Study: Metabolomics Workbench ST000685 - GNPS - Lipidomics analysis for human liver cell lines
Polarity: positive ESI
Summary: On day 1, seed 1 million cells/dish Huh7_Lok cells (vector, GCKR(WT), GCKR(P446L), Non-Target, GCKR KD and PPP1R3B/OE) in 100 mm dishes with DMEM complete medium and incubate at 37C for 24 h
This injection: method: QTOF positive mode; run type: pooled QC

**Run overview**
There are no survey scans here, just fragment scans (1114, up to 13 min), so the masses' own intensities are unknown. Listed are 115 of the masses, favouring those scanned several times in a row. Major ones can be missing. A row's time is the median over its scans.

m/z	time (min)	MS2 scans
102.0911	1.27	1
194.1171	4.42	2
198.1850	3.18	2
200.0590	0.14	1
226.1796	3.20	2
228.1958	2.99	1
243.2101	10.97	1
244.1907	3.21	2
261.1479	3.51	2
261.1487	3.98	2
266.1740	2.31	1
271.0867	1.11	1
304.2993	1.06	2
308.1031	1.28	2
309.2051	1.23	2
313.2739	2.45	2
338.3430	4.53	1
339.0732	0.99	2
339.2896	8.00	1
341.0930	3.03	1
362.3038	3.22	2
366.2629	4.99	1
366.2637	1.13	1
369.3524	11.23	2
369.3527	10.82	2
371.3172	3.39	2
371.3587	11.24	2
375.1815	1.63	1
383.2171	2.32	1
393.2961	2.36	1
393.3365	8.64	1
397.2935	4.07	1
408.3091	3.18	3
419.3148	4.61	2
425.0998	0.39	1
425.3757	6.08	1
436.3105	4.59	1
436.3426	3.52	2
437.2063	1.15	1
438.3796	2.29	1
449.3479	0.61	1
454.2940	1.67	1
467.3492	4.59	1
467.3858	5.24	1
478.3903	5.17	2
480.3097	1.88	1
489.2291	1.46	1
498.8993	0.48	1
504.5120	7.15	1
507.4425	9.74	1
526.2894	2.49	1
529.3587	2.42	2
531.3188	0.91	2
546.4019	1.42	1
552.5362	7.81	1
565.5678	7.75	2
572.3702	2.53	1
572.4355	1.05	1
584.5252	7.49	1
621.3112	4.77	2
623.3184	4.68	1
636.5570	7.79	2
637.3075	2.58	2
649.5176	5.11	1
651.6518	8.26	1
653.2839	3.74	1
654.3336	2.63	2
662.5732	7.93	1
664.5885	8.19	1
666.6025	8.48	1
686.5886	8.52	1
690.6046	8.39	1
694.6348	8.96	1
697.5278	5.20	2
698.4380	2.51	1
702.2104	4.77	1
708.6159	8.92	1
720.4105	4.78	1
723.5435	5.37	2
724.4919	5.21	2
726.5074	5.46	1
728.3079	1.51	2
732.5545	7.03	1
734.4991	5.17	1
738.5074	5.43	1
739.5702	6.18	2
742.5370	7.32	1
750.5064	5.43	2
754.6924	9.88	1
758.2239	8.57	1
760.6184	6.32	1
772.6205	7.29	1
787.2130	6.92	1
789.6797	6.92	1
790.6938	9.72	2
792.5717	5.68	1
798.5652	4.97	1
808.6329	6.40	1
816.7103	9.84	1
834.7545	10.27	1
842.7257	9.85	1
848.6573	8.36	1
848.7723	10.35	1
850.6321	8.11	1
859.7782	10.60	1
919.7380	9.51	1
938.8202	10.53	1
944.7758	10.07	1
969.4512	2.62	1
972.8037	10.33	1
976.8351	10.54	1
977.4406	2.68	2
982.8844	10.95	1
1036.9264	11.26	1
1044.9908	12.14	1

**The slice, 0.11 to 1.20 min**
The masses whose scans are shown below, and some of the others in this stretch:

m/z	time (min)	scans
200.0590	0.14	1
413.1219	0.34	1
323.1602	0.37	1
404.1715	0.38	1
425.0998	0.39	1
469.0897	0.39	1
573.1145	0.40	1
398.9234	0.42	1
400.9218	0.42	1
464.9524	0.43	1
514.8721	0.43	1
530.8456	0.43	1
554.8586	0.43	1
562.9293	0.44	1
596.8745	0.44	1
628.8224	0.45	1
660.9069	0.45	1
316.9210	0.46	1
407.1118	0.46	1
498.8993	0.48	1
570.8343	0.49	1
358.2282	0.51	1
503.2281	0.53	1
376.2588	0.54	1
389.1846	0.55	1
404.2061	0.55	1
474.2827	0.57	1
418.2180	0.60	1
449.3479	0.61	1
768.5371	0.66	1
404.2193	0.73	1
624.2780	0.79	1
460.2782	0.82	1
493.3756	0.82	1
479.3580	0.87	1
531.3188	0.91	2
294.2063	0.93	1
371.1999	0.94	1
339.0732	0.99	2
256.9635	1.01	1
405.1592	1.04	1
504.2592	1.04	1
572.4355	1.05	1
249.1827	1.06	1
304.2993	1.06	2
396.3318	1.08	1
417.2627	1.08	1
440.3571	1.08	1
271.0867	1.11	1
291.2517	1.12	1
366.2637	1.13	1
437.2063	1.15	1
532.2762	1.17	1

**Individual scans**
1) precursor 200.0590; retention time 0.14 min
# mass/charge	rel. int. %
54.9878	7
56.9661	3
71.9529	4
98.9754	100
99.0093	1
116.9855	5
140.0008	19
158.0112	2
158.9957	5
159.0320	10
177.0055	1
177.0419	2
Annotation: Likely calcium adduct ion: CaC7H14NO3+. Estimated probability 0.58.

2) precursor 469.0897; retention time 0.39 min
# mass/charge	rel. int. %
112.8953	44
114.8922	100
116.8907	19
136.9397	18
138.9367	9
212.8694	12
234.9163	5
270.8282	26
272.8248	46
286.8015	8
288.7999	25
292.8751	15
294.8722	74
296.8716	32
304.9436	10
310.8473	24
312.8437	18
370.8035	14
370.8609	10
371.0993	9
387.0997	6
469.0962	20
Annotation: Reads as inorganic or metal-containing ion. Estimated probability 0.80.

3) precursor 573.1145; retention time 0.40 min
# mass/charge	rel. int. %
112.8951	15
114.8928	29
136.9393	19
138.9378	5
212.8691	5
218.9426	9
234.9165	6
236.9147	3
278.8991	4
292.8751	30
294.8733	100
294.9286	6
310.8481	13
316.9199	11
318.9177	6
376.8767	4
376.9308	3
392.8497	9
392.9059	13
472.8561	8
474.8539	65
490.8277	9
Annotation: Reads as inorganic or metal-containing ion. Estimated probability 0.65.

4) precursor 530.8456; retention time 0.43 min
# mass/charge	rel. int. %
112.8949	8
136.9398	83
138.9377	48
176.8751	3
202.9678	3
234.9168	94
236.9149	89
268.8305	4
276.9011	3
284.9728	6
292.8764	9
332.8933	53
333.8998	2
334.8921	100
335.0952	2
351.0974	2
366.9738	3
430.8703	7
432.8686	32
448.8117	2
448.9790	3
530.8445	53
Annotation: Reads as inorganic or metal-containing ion. Estimated probability 0.80.

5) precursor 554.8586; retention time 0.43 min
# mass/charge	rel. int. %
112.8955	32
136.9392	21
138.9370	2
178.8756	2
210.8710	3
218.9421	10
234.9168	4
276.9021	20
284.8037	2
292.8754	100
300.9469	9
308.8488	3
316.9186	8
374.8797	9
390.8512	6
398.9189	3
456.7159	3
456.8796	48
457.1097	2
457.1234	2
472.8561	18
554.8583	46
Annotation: Reads as inorganic or metal-containing ion. Estimated probability 0.80.

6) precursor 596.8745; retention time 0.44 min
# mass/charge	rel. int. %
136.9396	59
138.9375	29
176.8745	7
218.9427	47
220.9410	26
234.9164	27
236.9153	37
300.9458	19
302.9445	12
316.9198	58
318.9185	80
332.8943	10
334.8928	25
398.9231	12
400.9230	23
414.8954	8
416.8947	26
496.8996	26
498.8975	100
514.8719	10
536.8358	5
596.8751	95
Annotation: Reads as inorganic or metal-containing ion. Estimated probability 0.80.

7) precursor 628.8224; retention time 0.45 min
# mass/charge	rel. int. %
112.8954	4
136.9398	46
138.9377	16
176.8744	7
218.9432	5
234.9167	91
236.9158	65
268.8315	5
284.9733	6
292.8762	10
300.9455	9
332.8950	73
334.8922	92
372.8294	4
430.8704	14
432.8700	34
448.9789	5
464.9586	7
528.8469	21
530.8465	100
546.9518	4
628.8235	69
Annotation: Reads as inorganic or metal-containing ion. Estimated probability 0.80.

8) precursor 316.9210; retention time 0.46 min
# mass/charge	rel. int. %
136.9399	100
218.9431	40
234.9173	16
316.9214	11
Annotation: Likely salt cluster ion: C4H9O8PNaK2+. Estimated probability 0.97.

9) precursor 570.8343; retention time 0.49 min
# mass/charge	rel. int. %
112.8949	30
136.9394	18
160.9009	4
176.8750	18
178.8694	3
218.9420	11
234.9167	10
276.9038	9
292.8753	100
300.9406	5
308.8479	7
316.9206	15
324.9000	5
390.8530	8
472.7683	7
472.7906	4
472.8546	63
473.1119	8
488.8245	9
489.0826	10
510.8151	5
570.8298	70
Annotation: Reads as inorganic or metal-containing ion. Estimated probability 0.80.

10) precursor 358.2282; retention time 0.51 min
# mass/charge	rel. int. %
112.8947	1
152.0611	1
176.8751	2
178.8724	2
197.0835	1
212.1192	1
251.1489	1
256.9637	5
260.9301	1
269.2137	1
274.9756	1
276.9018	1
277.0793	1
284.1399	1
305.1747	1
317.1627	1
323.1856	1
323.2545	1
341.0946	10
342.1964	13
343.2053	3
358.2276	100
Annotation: Ion formula probably C24H28N3+.

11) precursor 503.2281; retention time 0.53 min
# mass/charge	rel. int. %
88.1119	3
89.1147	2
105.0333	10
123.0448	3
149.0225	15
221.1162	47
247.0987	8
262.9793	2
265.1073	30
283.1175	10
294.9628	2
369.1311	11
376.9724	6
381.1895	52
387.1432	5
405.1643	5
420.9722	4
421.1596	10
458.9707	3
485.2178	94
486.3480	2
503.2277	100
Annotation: Ion C27H35O9+, likely [M+H]+ of C27H34O9; structure open. Estimated probability 0.85.
Peak assignments: 105.0333 = C7H5O+; 149.0225 = C8H5O3+; 221.1162 = C13H17O3+; 265.1073 = C14H17O5+; 283.1175 = C14H19O6+; 369.1311 = C21H21O6+; 381.1895 = C20H29O7+; 387.1432 = C21H23O7+; 485.2178 = C27H33O8+; 503.2277 = C27H35O9+ precursor

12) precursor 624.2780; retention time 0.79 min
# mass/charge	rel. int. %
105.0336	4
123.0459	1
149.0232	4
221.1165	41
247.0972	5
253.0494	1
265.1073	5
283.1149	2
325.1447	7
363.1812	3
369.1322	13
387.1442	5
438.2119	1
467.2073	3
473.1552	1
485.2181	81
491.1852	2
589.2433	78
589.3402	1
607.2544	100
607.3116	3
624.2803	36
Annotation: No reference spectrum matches. Candidate ion formulas, none certain: C32H43NNaO10+ 0.25; C34H42NO10+ 0.10.

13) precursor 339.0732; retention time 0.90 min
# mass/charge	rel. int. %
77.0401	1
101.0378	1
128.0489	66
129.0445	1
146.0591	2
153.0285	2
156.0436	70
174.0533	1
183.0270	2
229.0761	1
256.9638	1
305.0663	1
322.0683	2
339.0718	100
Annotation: [M+H]+ of C16H10N4O5; best candidate, uncertain: 1-[(2,4-dinitrophenyl)diazenyl]naphthalen-2-ol, O=[N+]([O-])c1ccc(N=Nc2c(O)ccc3ccccc23)c([N+](=O)[O-])c1. Estimated probability 0.65.
Peak assignments: 128.0489 = C9H6N+; 156.0436 = C10H6NO+; 339.0718 = C16H11N4O5+ precursor
Chance of each structure for C16H10N4O5 [M+H]+: 0.65 1-[(2,4-dinitrophenyl)diazenyl]naphthalen-2-ol, O=[N+]([O-])c1ccc(N=Nc2c(O)ccc3ccccc23)c([N+](=O)[O-])c1; 0.04 2-[(2,4-dinitrophenyl)diazenyl]naphthalen-1-ol, O=[N+]([O-])c1ccc(N=Nc2ccc3ccccc3c2O)c([N+](=O)[O-])c1; 0.04 1-[(2,6-dinitrophenyl)diazenyl]naphthalen-2-ol, O=[N+]([O-])c1cccc([N+](=O)[O-])c1N=Nc1c(O)ccc2ccccc12; 0.27 something else

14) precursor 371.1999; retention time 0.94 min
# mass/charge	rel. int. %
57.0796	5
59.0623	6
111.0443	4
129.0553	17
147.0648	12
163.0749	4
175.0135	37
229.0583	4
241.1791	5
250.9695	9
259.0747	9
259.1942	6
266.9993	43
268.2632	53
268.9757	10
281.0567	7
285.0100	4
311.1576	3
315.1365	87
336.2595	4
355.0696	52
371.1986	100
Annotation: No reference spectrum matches. Formula: undetermined. Precursor loses C4H8 to 315.1365. Low-mass fragments fit 129.0553 C6H9O3+.

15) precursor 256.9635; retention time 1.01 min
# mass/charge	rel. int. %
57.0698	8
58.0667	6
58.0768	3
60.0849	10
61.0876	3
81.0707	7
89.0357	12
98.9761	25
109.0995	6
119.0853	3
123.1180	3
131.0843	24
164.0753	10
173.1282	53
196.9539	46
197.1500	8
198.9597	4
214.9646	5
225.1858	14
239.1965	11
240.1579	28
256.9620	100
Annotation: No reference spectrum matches. Formula: undetermined.

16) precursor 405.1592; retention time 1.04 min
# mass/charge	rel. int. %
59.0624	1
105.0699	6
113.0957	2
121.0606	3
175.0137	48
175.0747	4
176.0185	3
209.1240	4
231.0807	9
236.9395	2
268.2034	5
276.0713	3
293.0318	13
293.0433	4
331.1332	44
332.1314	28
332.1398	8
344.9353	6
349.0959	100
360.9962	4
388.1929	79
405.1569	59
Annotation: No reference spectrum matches. Formula: undetermined. Precursor loses C4H8 to 349.0959. Low-mass fragments fit 105.0699 C8H9+.

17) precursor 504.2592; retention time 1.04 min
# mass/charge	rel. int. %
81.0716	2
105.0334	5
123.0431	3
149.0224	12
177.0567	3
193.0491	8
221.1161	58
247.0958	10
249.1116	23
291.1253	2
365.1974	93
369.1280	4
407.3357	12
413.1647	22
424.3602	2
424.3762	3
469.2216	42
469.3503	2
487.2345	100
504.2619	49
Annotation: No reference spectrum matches. Candidate ion formulas, none certain: C27H38NO8+ 0.60. Top candidate: [M+NH4]+ of C27H34O8. Under C27H38NO8+: assigned product ions: 487.2345 C27H35O8+, 469.2216 C27H33O7+, 249.1116 C14H17O4+, 247.0958 C14H15O4+, 221.1161 C13H17O3+, 193.0491 C10H9O4+, 149.0224 C8H5O3+, 105.0334 C7H5O+. Precursor loses H2O + NH3 to 469.2216.

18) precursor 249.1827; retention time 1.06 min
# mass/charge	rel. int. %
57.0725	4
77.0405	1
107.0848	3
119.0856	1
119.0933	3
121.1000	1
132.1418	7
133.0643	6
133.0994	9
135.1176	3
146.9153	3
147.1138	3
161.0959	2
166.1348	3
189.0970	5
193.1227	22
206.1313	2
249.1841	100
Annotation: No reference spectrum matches. Formula: undetermined. Low-mass fragments fit 107.0848 C8H11+.

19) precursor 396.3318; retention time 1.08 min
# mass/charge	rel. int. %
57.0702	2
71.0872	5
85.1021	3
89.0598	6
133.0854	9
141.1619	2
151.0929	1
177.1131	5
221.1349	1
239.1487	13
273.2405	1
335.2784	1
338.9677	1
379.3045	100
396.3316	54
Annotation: Tentatively 2-[2-[2-[2-(2-decoxyethoxy)ethoxy]ethoxy]ethoxy]ethanol, CCCCCCCCCCOCCOCCOCCOCCOCCO or a related isomer (C20H42O6, [M+NH4]+). Estimated probability 0.50.
Peak assignments: 89.0598 = C4H9O2+; 133.0854 = C6H13O3+; 239.1487 = C10H23O6+; 379.3045 = C20H43O6+; 396.3316 = C20H46NO6+ precursor
Chance of each structure for C20H42O6 [M+NH4]+: 0.35 2-[2-[2-[2-(2-decoxyethoxy)ethoxy]ethoxy]ethoxy]ethanol, CCCCCCCCCCOCCOCCOCCOCCOCCO; 0.11 CC(C)CCCCCCCOCCOCCOCCOCCOCCO; 0.05 CCCCCCC(C)CCOCCOCCOCCOCCOCCO; 0.05 CCCCC(C)CCCCOCCOCCOCCOCCOCCO; 0.05 CCCCCCCC(C)COCCOCCOCCOCCOCCO; 0.39 something else

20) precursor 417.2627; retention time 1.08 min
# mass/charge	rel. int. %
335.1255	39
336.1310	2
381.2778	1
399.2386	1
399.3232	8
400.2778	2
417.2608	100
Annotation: Appears at about the same time as scan 19, and together they fit one molecule, C20H42O6, as [M+NH4]+ there and [M+K]+ here. The ion is then C20H42KO6+.

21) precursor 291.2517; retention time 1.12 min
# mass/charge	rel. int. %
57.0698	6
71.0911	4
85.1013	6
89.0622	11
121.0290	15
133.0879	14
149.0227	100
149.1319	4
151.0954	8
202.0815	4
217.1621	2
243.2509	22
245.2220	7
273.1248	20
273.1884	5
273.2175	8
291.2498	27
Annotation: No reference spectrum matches. Formula: undetermined. Low-mass fragments fit 85.1013 C6H13+, 57.0698 C4H9+.

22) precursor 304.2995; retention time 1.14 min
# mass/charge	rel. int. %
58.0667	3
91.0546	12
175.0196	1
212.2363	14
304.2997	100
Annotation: Benzododecinium, CCCCCCCCCCCC[N+](C)(C)Cc1ccccc1 or a close isomer (C21H38N, [M]+). Estimated probability 0.96. Class: Benzene and substituted derivatives.
Peak assignments: 91.0546 = C7H7+; 212.2363 = C14H30N+; 304.2997 = C21H38N+ precursor

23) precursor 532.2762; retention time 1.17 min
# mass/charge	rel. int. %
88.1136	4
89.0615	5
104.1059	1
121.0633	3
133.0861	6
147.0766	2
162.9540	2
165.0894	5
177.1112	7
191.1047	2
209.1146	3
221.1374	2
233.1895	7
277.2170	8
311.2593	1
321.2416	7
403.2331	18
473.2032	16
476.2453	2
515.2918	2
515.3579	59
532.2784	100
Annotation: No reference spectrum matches. Formula: undetermined. Precursor loses C3H9N to 473.2032, C5H7NO3 to 403.2331. Low-mass fragments fit 133.0861 C6H13O3+.

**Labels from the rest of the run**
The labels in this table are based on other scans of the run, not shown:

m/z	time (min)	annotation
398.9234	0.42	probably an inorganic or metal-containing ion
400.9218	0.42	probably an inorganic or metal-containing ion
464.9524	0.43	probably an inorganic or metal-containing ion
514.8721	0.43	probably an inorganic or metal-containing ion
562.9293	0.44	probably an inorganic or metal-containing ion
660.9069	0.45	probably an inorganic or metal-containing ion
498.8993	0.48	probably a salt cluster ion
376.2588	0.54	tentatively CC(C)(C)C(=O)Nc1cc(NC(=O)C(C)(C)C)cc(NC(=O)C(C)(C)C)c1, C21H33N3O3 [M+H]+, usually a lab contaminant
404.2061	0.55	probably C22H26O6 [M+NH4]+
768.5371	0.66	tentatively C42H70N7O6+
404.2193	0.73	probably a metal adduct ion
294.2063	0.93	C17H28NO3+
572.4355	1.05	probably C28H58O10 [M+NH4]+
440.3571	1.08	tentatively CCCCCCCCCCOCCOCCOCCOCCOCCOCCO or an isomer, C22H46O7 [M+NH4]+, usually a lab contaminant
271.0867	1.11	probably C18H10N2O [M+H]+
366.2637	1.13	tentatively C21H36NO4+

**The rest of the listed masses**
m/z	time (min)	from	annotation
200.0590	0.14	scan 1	probably a calcium adduct ion
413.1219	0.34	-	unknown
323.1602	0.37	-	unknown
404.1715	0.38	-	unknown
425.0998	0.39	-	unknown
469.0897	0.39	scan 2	probably an inorganic or metal-containing ion
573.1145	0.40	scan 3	probably an inorganic or metal-containing ion
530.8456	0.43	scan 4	probably an inorganic or metal-containing ion
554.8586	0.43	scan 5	probably an inorganic or metal-containing ion
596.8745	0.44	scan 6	probably an inorganic or metal-containing ion
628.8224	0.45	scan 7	probably an inorganic or metal-containing ion
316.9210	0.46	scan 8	probably a salt cluster ion
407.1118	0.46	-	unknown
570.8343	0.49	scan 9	probably an inorganic or metal-containing ion
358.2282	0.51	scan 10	tentatively C24H28N3+
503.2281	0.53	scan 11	probably C27H34O9 [M+H]+
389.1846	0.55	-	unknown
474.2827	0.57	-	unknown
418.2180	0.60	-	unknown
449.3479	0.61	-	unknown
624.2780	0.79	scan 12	unknown
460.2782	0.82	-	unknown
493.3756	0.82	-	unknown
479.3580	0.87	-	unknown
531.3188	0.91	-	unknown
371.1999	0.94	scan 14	unknown
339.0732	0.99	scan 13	tentatively 1-[(2,4-dinitrophenyl)diazenyl]naphthalen-2-ol, C16H10N4O5 [M+H]+
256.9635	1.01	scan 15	unknown
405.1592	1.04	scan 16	unknown
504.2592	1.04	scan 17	unknown
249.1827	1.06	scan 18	unknown
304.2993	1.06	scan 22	Benzododecinium or an isomer, C21H38N [M]+, usually a lab contaminant
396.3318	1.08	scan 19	tentatively 2-[2-[2-[2-(2-decoxyethoxy)ethoxy]ethoxy]ethoxy]ethanol or an isomer, C20H42O6 [M+NH4]+, usually a lab contaminant
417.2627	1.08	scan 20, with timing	probably [M+K]+ of the molecule that gives 396.3318 (C20H42O6), usually a lab contaminant
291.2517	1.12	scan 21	unknown
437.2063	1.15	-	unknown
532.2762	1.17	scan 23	unknown

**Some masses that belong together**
- At 1.08 min, 2 masses probably come from one molecule, tentatively 2-[2-[2-[2-(2-decoxyethoxy)ethoxy]ethoxy]ethoxy]ethanol or an isomer (C20H42O6), usually a lab contaminant: 396.3318 [M+NH4]+ and 417.2627 [M+K]+.